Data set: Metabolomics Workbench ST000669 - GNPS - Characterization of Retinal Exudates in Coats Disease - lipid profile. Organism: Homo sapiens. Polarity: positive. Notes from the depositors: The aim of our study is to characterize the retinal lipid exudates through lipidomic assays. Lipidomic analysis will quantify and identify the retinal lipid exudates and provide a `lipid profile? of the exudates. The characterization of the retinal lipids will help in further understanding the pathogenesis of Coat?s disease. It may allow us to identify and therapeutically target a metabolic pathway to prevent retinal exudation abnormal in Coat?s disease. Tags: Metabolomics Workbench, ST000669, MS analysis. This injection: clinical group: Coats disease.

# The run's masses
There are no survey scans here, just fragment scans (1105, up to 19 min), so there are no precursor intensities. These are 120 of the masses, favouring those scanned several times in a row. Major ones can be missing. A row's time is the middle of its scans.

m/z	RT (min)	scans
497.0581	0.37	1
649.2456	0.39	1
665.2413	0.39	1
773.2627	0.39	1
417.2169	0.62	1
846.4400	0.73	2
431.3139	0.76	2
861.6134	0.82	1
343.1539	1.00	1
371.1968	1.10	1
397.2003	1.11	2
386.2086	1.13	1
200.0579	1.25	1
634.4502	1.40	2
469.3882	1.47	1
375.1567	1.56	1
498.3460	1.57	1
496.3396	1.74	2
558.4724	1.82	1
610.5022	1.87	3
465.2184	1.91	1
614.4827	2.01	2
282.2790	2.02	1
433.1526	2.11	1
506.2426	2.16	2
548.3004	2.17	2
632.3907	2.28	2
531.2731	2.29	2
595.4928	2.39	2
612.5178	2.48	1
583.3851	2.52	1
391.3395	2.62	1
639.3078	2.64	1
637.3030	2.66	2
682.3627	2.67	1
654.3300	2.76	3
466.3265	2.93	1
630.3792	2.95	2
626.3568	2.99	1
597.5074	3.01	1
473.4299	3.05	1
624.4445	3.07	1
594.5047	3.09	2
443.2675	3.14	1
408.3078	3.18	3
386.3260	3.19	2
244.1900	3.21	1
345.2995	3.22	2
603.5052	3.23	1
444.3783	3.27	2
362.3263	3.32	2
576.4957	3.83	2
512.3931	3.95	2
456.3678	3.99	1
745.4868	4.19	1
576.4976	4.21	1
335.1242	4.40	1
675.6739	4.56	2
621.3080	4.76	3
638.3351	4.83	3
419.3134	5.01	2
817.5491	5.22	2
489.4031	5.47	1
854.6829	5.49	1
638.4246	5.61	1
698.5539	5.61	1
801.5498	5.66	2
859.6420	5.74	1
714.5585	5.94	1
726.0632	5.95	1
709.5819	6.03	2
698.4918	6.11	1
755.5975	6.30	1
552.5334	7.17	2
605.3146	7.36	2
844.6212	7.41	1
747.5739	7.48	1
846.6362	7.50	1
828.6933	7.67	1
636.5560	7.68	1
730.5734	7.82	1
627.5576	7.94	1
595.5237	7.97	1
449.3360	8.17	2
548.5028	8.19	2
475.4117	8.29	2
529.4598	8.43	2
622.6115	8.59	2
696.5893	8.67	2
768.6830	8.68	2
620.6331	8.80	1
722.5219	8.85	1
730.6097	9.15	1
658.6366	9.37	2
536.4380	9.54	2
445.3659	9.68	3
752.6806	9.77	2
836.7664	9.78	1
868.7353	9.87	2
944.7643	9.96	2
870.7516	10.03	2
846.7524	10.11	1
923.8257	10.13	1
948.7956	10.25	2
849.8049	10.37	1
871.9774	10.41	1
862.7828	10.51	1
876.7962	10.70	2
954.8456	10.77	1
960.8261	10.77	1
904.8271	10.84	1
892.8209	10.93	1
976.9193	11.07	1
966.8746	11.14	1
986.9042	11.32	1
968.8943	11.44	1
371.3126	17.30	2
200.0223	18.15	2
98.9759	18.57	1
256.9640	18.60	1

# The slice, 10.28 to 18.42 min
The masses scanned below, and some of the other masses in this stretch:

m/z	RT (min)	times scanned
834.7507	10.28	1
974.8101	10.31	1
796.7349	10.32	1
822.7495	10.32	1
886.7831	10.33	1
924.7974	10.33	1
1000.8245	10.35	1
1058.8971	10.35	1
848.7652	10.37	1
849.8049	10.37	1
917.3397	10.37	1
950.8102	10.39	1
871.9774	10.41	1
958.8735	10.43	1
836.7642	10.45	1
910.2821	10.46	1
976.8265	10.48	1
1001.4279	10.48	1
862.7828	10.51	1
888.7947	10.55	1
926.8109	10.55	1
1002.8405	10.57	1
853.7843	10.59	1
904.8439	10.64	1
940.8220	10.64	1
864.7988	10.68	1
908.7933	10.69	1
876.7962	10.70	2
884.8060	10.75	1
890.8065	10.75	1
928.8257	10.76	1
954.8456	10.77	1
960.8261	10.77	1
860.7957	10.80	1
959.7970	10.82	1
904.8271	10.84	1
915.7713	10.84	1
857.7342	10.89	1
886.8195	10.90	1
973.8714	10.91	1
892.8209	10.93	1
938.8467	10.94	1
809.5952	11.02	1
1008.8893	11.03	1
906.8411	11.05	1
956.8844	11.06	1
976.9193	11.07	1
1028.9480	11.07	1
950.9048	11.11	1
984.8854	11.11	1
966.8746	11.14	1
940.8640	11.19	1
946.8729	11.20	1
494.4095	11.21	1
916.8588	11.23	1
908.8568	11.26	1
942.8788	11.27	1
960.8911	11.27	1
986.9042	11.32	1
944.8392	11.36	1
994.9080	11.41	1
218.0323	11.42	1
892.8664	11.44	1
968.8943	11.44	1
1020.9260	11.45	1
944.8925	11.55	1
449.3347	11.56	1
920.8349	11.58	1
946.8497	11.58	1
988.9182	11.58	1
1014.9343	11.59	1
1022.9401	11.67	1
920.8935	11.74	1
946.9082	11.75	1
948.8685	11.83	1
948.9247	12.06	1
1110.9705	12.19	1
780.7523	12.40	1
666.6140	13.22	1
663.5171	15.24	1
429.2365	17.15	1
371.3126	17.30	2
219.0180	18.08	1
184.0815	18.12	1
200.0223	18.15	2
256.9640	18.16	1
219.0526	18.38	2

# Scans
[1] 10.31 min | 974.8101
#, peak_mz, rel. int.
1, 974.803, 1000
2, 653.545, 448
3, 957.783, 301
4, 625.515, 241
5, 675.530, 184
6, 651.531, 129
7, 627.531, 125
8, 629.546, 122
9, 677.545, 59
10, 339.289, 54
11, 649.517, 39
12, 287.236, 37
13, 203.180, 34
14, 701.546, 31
Precursor ion composition C63H108NO6+; no structure assigned.
Assigned peaks: m/z 701.546 C47H73O4+ | m/z 677.545 C45H73O4+ | m/z 675.530 C45H71O4+ | m/z 651.531 C43H71O4+ | m/z 649.517 C43H69O4+ | m/z 629.546 C41H73O4+ | m/z 627.531 C41H71O4+ | m/z 625.515 C41H69O4+ | m/z 339.289 C21H39O3+ | m/z 287.236 C20H31O+ | m/z 203.180 C15H23+

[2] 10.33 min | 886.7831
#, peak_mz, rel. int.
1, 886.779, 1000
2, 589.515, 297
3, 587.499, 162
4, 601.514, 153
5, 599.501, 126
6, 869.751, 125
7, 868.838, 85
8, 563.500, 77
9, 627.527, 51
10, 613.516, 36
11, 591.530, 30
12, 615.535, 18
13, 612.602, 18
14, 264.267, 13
The ion is C56H104NO6+.
Assigned peaks: m/z 886.779 C56H104NO6+ (precursor) | m/z 615.535 C40H71O4+ | m/z 613.516 C40H69O4+ | m/z 599.501 C39H67O4+ | m/z 591.530 C38H71O4+ | m/z 589.515 C38H69O4+ | m/z 587.499 C38H67O4+ | m/z 563.500 C36H67O4+ | m/z 264.267 C18H34N+

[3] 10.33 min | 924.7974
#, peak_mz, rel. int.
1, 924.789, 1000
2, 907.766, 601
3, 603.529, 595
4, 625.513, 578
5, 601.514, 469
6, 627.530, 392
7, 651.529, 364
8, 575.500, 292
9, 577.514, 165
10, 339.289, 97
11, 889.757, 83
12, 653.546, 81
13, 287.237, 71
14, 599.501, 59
Level 4: C59H106NO6+.
Assigned peaks: m/z 889.757 C59H101O5+ | m/z 653.546 C43H73O4+ | m/z 627.530 C41H71O4+ | m/z 599.501 C39H67O4+ | m/z 577.514 C37H69O4+ | m/z 575.500 C37H67O4+ | m/z 339.289 C21H39O3+ | m/z 287.237 C20H31O+

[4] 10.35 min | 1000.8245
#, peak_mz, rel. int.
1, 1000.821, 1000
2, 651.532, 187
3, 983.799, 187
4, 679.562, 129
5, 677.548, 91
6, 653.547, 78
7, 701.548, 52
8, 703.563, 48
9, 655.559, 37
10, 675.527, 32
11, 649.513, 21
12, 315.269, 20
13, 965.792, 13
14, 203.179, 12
The ion is best explained as C65H110NO6+.
Assigned peaks: m/z 965.792 C65H105O5+ | m/z 703.563 C47H75O4+ | m/z 701.548 C47H73O4+ | m/z 679.562 C45H75O4+ | m/z 677.548 C45H73O4+ | m/z 653.547 C43H73O4+ | m/z 651.532 C43H71O4+ | m/z 315.269 C22H35O+ | m/z 203.179 C15H23+

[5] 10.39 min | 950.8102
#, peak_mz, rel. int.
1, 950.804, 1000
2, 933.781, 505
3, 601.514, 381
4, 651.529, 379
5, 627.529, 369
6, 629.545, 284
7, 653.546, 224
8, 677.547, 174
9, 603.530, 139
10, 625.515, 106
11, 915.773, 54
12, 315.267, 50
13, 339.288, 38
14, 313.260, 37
Level 4: C61H108NO6+.
Assigned peaks: m/z 915.773 C61H103O5+ | m/z 677.547 C45H73O4+ | m/z 653.546 C43H73O4+ | m/z 625.515 C41H69O4+ | m/z 603.530 C39H71O4+ | m/z 601.514 C39H69O4+ | m/z 339.288 C21H39O3+ | m/z 315.267 C22H35O+

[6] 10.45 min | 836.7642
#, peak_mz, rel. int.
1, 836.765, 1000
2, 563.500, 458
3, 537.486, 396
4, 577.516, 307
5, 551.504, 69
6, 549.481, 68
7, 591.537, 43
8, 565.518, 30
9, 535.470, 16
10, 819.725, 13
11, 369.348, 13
Level 3: TG 49:1 | C52H98O6 | [M+NH4]+.
Assigned peaks: m/z 836.765 C52H102NO6+ (precursor) | m/z 591.537 C38H71O4+ | m/z 577.516 C37H69O4+ | m/z 565.518 C36H69O4+ | m/z 563.500 C36H67O4+ | m/z 551.504 C35H67O4+ | m/z 537.486 C34H65O4+

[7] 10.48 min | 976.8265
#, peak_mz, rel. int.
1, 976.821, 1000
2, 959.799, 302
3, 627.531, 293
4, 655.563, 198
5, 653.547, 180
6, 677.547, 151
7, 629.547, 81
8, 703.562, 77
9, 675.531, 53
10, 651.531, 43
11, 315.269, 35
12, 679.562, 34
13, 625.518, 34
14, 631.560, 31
Formula only (level 4): ion C63H110NO6+; adduct uncertain.
Assigned peaks: m/z 703.562 C47H75O4+ | m/z 679.562 C45H75O4+ | m/z 677.547 C45H73O4+ | m/z 675.531 C45H71O4+ | m/z 655.563 C43H75O4+ | m/z 653.547 C43H73O4+ | m/z 651.531 C43H71O4+ | m/z 629.547 C41H73O4+ | m/z 627.531 C41H71O4+ | m/z 625.518 C41H69O4+ | m/z 315.269 C22H35O+

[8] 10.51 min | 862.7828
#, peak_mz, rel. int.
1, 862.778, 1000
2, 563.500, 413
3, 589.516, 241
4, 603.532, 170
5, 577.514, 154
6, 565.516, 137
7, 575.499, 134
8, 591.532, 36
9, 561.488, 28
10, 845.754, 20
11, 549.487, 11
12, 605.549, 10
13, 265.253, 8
Lipid: TG 51:2 (C54H100O6, [M+NH4]+).
Assigned peaks: m/z 862.778 C54H104NO6+ (precursor) | m/z 845.754 C54H101O6+ | m/z 603.532 C39H71O4+ | m/z 591.532 C38H71O4+ | m/z 589.516 C38H69O4+ | m/z 577.514 C37H69O4+ | m/z 575.499 C37H67O4+ | m/z 565.516 C36H69O4+ | m/z 563.500 C36H67O4+ | m/z 561.488 C36H65O4+

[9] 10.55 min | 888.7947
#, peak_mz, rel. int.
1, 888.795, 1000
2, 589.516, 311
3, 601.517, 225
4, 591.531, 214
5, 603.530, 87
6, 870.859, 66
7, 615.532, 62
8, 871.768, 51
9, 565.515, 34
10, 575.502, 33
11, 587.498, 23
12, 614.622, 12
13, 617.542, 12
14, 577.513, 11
Level 3: TG 53:3 | C56H102O6 | [M+NH4]+.
Assigned peaks: m/z 888.795 C56H106NO6+ (precursor) | m/z 871.768 C56H103O6+ | m/z 615.532 C40H71O4+ | m/z 603.530 C39H71O4+ | m/z 601.517 C39H69O4+ | m/z 591.531 C38H71O4+ | m/z 589.516 C38H69O4+ | m/z 575.502 C37H67O4+ | m/z 565.515 C36H69O4+

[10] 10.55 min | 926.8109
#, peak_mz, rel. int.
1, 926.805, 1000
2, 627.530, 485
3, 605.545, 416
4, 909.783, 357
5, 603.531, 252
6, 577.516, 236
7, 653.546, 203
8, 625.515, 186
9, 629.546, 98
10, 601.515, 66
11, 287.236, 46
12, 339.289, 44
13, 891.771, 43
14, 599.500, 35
[M+NH4]+ of TG 56:5, C59H104O6 (rule-based lipid annotation).
Assigned peaks: m/z 909.783 C59H105O6+ | m/z 653.546 C43H73O4+ | m/z 629.546 C41H73O4+ | m/z 627.530 C41H71O4+ | m/z 625.515 C41H69O4+ | m/z 603.531 C39H71O4+ | m/z 601.515 C39H69O4+ | m/z 599.500 C39H67O4+ | m/z 577.516 C37H69O4+ | m/z 339.289 C21H39O3+ | m/z 287.236 C20H31O+

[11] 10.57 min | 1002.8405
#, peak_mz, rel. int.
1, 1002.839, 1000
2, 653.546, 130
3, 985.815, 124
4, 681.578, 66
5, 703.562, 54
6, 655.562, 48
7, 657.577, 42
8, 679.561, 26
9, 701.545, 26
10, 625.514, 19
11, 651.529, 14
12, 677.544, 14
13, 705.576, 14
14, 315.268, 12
triacylglycerol; TG 62:9; C65H108O6; [M+NH4]+.
Assigned peaks: m/z 1002.839 C65H112NO6+ (precursor) | m/z 985.815 C65H109O6+ | m/z 703.562 C47H75O4+ | m/z 701.545 C47H73O4+ | m/z 681.578 C45H77O4+ | m/z 679.561 C45H75O4+ | m/z 657.577 C43H77O4+ | m/z 655.562 C43H75O4+ | m/z 653.546 C43H73O4+ | m/z 625.514 C41H69O4+ | m/z 315.268 C22H35O+

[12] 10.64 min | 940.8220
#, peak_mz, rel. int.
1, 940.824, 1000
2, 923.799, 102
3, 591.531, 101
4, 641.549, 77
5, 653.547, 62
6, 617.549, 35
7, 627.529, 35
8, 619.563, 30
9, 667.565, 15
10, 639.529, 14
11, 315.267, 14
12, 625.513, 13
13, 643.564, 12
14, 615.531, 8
Ion C60H110NO6+, likely [M+NH4]+ of C60H106O6; structure open.
Assigned peaks: m/z 940.824 C60H110NO6+ (precursor) | m/z 923.799 C60H107O6+ | m/z 667.565 C44H75O4+ | m/z 653.547 C43H73O4+ | m/z 643.564 C42H75O4+ | m/z 641.549 C42H73O4+ | m/z 619.563 C40H75O4+ | m/z 617.549 C40H73O4+ | m/z 615.531 C40H71O4+ | m/z 591.531 C38H71O4+ | m/z 315.267 C22H35O+

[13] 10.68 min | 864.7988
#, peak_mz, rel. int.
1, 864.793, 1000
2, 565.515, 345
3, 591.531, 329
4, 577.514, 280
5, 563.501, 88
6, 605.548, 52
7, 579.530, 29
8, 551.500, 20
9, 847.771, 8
triacylglycerol; TG 51:1; C54H102O6; [M+NH4]+.
Assigned peaks: m/z 864.793 C54H106NO6+ (precursor) | m/z 605.548 C39H73O4+ | m/z 591.531 C38H71O4+ | m/z 579.530 C37H71O4+ | m/z 565.515 C36H69O4+ | m/z 563.501 C36H67O4+ | m/z 551.500 C35H67O4+

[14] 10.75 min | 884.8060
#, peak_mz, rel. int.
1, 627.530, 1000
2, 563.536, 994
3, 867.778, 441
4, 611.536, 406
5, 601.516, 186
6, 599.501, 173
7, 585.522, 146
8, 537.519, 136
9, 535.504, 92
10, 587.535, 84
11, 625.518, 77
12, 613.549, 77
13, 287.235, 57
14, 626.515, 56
Ion C57H106NO5+, likely [M+NH4]+ of C57H102O5; structure open.
Assigned peaks: m/z 867.778 C57H103O5+ | m/z 627.530 C41H71O4+ | m/z 611.536 C41H71O3+ | m/z 601.516 C39H69O4+ | m/z 599.501 C39H67O4+ | m/z 587.535 C39H71O3+ | m/z 585.522 C39H69O3+ | m/z 563.536 C37H71O3+ | m/z 535.504 C35H67O3+ | m/z 287.235 C20H31O+

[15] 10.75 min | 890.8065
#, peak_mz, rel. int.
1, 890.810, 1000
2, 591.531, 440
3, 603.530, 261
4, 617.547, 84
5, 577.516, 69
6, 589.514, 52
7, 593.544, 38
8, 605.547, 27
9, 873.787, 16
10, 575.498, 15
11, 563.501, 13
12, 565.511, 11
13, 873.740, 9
Ion C56H108NO6+, likely [M+NH4]+ of C56H104O6; structure open.
Assigned peaks: m/z 890.810 C56H108NO6+ (precursor) | m/z 617.547 C40H73O4+ | m/z 605.547 C39H73O4+ | m/z 603.530 C39H71O4+ | m/z 591.531 C38H71O4+ | m/z 589.514 C38H69O4+ | m/z 577.516 C37H69O4+

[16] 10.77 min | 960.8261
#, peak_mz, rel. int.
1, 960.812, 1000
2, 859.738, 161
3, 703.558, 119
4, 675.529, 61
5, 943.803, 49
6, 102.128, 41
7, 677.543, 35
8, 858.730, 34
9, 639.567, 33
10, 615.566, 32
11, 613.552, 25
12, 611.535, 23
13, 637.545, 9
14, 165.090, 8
Mass differences fit NH3 to 943.803. Small ions: 102.128 C6H16N+. Formula: undetermined. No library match.

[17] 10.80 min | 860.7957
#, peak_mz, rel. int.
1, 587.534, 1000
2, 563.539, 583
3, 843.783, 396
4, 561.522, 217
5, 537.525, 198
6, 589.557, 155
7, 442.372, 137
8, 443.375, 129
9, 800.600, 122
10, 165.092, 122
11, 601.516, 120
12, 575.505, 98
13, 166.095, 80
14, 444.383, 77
The ion is C55H106NO5+.
Assigned peaks: m/z 843.783 C55H103O5+ | m/z 589.557 C39H73O3+ | m/z 575.505 C37H67O4+ | m/z 563.539 C37H71O3+ | m/z 561.522 C37H69O3+ | m/z 537.525 C35H69O3+ | m/z 444.383 C29H50NO2+ | m/z 443.375 C26H51O5+ | m/z 442.372 C29H48NO2+ | m/z 165.092 C10H13O2+

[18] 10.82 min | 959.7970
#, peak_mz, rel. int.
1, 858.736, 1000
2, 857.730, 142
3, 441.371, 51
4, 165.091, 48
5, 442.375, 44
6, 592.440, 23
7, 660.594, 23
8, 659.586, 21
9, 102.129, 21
The ion is C61H108NaO6+. Another ion of the same compound would help confirm this.

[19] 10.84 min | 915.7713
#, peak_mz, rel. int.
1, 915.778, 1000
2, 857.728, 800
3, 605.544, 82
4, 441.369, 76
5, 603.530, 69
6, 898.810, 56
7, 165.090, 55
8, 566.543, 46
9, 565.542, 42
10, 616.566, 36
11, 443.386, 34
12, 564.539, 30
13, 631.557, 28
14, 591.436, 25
The ion is C59H104NaO5+. Another ion of the same compound would help confirm this.

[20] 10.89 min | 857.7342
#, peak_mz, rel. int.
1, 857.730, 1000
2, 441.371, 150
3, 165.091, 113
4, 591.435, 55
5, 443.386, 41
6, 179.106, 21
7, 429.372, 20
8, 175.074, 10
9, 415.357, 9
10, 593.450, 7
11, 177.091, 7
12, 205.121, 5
Tentative composition C58H97O4+.
Assigned peaks: m/z 857.730 C58H97O4+ (precursor) | m/z 443.386 C30H51O2+ | m/z 441.371 C30H49O2+ | m/z 429.372 C29H49O2+ | m/z 415.357 C28H47O2+ | m/z 179.106 C11H15O2+ | m/z 177.091 C11H13O2+ | m/z 175.074 C11H11O2+ | m/z 165.091 C10H13O2+

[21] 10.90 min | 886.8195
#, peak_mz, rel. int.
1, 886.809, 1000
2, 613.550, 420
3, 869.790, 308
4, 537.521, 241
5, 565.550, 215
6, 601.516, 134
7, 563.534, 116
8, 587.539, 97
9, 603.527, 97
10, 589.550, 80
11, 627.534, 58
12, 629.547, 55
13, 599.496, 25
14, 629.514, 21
The ion is C57H108NO5+. Class: Glycerolipids.
Assigned peaks: m/z 869.790 C57H105O5+ | m/z 629.547 C41H73O4+ | m/z 601.516 C39H69O4+ | m/z 587.539 C39H71O3+ | m/z 537.521 C35H69O3+

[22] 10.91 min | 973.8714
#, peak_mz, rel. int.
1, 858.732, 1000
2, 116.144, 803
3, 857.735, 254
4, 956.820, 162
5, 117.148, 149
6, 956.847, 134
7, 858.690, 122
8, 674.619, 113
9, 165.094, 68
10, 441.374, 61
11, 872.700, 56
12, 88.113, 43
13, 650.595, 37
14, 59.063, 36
Mass differences fit NH3 to 956.847. Small ions: 116.144 C7H18N+. Formula: undetermined. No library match.

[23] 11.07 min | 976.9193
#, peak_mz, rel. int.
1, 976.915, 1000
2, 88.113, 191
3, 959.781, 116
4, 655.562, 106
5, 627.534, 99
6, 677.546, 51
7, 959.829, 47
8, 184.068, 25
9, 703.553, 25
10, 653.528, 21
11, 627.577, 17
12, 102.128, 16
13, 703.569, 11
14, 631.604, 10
Small ions: 102.128 C6H16N+, 88.113 C5H14N+. Formula: undetermined. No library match.

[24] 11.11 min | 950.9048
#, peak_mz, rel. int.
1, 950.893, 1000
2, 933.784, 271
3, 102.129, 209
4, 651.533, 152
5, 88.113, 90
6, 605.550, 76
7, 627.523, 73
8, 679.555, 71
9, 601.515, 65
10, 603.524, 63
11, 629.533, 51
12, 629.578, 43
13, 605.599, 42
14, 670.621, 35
Small ions: 102.129 C6H16N+, 88.113 C5H14N+. Formula: undetermined. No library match.

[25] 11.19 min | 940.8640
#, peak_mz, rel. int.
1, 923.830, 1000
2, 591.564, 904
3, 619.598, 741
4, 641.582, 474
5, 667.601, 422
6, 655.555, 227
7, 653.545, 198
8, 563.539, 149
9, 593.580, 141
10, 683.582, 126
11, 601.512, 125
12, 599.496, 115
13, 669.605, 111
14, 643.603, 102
The ion is C61H114NO5+.
Assigned peaks: m/z 667.601 C45H79O3+ | m/z 643.603 C43H79O3+ | m/z 641.582 C43H77O3+ | m/z 619.598 C41H79O3+ | m/z 563.539 C37H71O3+

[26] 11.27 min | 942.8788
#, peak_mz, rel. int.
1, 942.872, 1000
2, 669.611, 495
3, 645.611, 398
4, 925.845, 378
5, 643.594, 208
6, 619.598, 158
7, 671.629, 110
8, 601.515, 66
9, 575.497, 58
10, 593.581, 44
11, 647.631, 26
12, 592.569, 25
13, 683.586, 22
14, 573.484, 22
Formula: undetermined. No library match. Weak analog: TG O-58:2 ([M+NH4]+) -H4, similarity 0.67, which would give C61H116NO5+.

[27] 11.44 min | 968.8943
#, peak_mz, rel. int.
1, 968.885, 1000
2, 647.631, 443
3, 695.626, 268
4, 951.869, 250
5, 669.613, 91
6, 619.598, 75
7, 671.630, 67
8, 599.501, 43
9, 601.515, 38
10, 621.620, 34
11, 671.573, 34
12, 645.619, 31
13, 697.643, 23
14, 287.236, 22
Mass differences fit NH3 to 951.869. Formula: undetermined. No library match. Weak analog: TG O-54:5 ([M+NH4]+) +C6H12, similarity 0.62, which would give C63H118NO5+.

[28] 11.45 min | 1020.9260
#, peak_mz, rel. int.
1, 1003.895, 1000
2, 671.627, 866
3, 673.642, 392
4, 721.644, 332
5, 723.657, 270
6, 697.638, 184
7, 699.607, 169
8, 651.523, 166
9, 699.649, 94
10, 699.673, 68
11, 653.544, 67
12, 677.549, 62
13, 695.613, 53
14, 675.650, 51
Tentative composition C67H122NO5+. Another ion of the same compound would help confirm this.
Assigned peaks: m/z 721.644 C49H85O3+ | m/z 675.650 C48H83O+

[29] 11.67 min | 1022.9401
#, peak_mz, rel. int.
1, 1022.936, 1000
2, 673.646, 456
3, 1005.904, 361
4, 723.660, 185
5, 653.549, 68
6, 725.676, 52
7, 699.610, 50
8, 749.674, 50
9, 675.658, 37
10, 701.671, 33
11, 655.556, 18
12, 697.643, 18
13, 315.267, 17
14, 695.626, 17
Formula: undetermined. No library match. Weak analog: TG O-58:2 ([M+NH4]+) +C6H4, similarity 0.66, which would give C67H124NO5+.

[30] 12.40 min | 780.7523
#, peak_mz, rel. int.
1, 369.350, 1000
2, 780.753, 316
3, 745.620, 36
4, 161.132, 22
Probably CE 26:1, C53H94O2, as [M+NH4]+.
Assigned peaks: m/z 780.753 C53H98NO2+ (precursor) | m/z 369.350 C27H45+

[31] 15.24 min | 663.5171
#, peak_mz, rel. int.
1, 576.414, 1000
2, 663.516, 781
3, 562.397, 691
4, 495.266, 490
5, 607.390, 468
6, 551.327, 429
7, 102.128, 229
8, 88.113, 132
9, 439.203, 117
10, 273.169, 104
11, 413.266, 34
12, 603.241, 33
Small ions: 102.128 C6H16N+, 88.113 C5H14N+. Formula: undetermined. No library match.

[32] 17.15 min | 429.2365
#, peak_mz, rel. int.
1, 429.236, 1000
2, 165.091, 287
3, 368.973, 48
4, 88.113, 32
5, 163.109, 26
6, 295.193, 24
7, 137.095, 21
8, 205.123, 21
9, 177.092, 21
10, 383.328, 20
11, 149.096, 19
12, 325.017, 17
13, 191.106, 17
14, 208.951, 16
Small ions: 88.113 C5H14N+. Ranked ion formulas (unconfirmed): C24H33N2O5+ 0.16. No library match.

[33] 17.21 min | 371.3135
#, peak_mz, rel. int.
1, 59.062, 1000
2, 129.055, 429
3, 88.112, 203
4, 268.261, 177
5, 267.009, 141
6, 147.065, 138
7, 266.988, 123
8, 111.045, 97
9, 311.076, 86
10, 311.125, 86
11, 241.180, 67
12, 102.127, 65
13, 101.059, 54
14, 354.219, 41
Small ions: 111.045 C6H7O2+, 102.127 C6H16N+, 88.112 C5H14N+. Formula: undetermined. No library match.

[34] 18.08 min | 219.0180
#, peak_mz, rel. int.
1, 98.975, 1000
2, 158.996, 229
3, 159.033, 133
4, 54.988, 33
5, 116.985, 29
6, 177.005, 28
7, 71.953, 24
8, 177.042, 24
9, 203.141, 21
Likely metal adduct ion.

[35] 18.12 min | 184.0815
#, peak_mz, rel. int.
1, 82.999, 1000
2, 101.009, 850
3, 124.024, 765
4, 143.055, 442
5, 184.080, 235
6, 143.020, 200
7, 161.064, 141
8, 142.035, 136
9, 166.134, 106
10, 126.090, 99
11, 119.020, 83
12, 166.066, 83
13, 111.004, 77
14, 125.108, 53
Mass differences fit C3H6 to 142.035. Formula: undetermined. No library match.

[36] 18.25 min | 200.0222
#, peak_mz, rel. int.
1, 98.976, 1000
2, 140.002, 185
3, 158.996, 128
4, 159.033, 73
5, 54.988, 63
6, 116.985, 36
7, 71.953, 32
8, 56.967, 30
Probably not a sample metabolite as such: calcium adduct ion, CaC6H10NO4+.

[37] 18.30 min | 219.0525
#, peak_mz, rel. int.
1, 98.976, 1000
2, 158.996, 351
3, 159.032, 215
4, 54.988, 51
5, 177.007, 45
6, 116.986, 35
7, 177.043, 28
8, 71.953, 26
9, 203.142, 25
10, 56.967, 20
Likely metal adduct ion.

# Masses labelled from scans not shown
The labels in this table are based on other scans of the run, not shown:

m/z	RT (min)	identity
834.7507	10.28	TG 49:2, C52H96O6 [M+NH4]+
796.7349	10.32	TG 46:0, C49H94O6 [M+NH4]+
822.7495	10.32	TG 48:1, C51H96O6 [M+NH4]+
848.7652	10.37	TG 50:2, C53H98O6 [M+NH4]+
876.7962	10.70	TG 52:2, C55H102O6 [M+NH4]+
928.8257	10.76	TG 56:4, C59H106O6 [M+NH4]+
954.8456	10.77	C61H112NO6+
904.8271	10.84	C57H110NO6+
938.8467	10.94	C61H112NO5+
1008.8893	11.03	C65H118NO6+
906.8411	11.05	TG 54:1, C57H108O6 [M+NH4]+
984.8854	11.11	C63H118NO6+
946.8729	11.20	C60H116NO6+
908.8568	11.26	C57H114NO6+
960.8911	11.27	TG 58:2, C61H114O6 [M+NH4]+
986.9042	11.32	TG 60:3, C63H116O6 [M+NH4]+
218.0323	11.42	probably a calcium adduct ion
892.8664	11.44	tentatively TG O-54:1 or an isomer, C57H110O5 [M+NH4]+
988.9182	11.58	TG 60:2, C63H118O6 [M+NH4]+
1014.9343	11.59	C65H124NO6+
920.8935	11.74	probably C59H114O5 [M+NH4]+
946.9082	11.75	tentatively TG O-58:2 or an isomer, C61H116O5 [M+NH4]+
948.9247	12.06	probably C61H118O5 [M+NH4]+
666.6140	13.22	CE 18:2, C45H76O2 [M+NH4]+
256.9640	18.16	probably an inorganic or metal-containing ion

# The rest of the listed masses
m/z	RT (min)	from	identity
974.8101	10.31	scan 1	C63H108NO6+
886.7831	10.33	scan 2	C56H104NO6+
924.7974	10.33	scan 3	C59H106NO6+
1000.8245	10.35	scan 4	C65H110NO6+
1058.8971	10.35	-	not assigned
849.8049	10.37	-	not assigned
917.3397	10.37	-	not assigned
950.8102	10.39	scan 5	C61H108NO6+
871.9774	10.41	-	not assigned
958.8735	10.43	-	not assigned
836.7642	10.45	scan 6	TG 49:1, C52H98O6 [M+NH4]+
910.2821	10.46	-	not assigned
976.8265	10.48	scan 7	C63H110NO6+
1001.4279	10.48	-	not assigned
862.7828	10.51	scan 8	TG 51:2, C54H100O6 [M+NH4]+
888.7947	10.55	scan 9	TG 53:3, C56H102O6 [M+NH4]+
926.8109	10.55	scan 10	TG 56:5, C59H104O6 [M+NH4]+
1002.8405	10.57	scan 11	TG 62:9, C65H108O6 [M+NH4]+
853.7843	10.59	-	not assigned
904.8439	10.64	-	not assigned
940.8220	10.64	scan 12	probably C60H106O6 [M+NH4]+
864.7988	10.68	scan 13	TG 51:1, C54H102O6 [M+NH4]+
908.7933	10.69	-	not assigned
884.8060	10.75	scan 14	probably C57H102O5 [M+NH4]+
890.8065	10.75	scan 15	probably C56H104O6 [M+NH4]+
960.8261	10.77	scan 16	not assigned
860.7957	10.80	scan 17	C55H106NO5+
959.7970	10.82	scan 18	probably C61H108NaO6+
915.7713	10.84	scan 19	probably C59H104NaO5+
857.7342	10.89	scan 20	tentatively C58H97O4+
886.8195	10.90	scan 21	C57H108NO5+
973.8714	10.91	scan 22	not assigned
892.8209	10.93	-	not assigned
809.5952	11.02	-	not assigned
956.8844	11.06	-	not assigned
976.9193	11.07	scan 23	not assigned
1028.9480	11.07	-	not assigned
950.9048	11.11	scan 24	not assigned
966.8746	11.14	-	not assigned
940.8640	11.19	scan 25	C61H114NO5+
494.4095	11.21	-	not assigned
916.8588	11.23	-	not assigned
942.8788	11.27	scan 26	not assigned
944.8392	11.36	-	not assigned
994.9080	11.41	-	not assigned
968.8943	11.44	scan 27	not assigned
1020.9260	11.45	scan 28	tentatively C67H122NO5+
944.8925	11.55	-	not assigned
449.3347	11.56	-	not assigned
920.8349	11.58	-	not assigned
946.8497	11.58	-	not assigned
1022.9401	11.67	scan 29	not assigned
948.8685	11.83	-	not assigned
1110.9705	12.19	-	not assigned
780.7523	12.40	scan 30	likely CE 26:1, C53H94O2 [M+NH4]+
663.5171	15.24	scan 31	not assigned
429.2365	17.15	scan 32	not assigned
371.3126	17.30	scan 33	not assigned
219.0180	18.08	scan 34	probably a metal adduct ion
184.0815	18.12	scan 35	not assigned
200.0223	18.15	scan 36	probably a calcium adduct ion
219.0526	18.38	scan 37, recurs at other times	probably a metal adduct ion (perhaps background, or a peak's tail)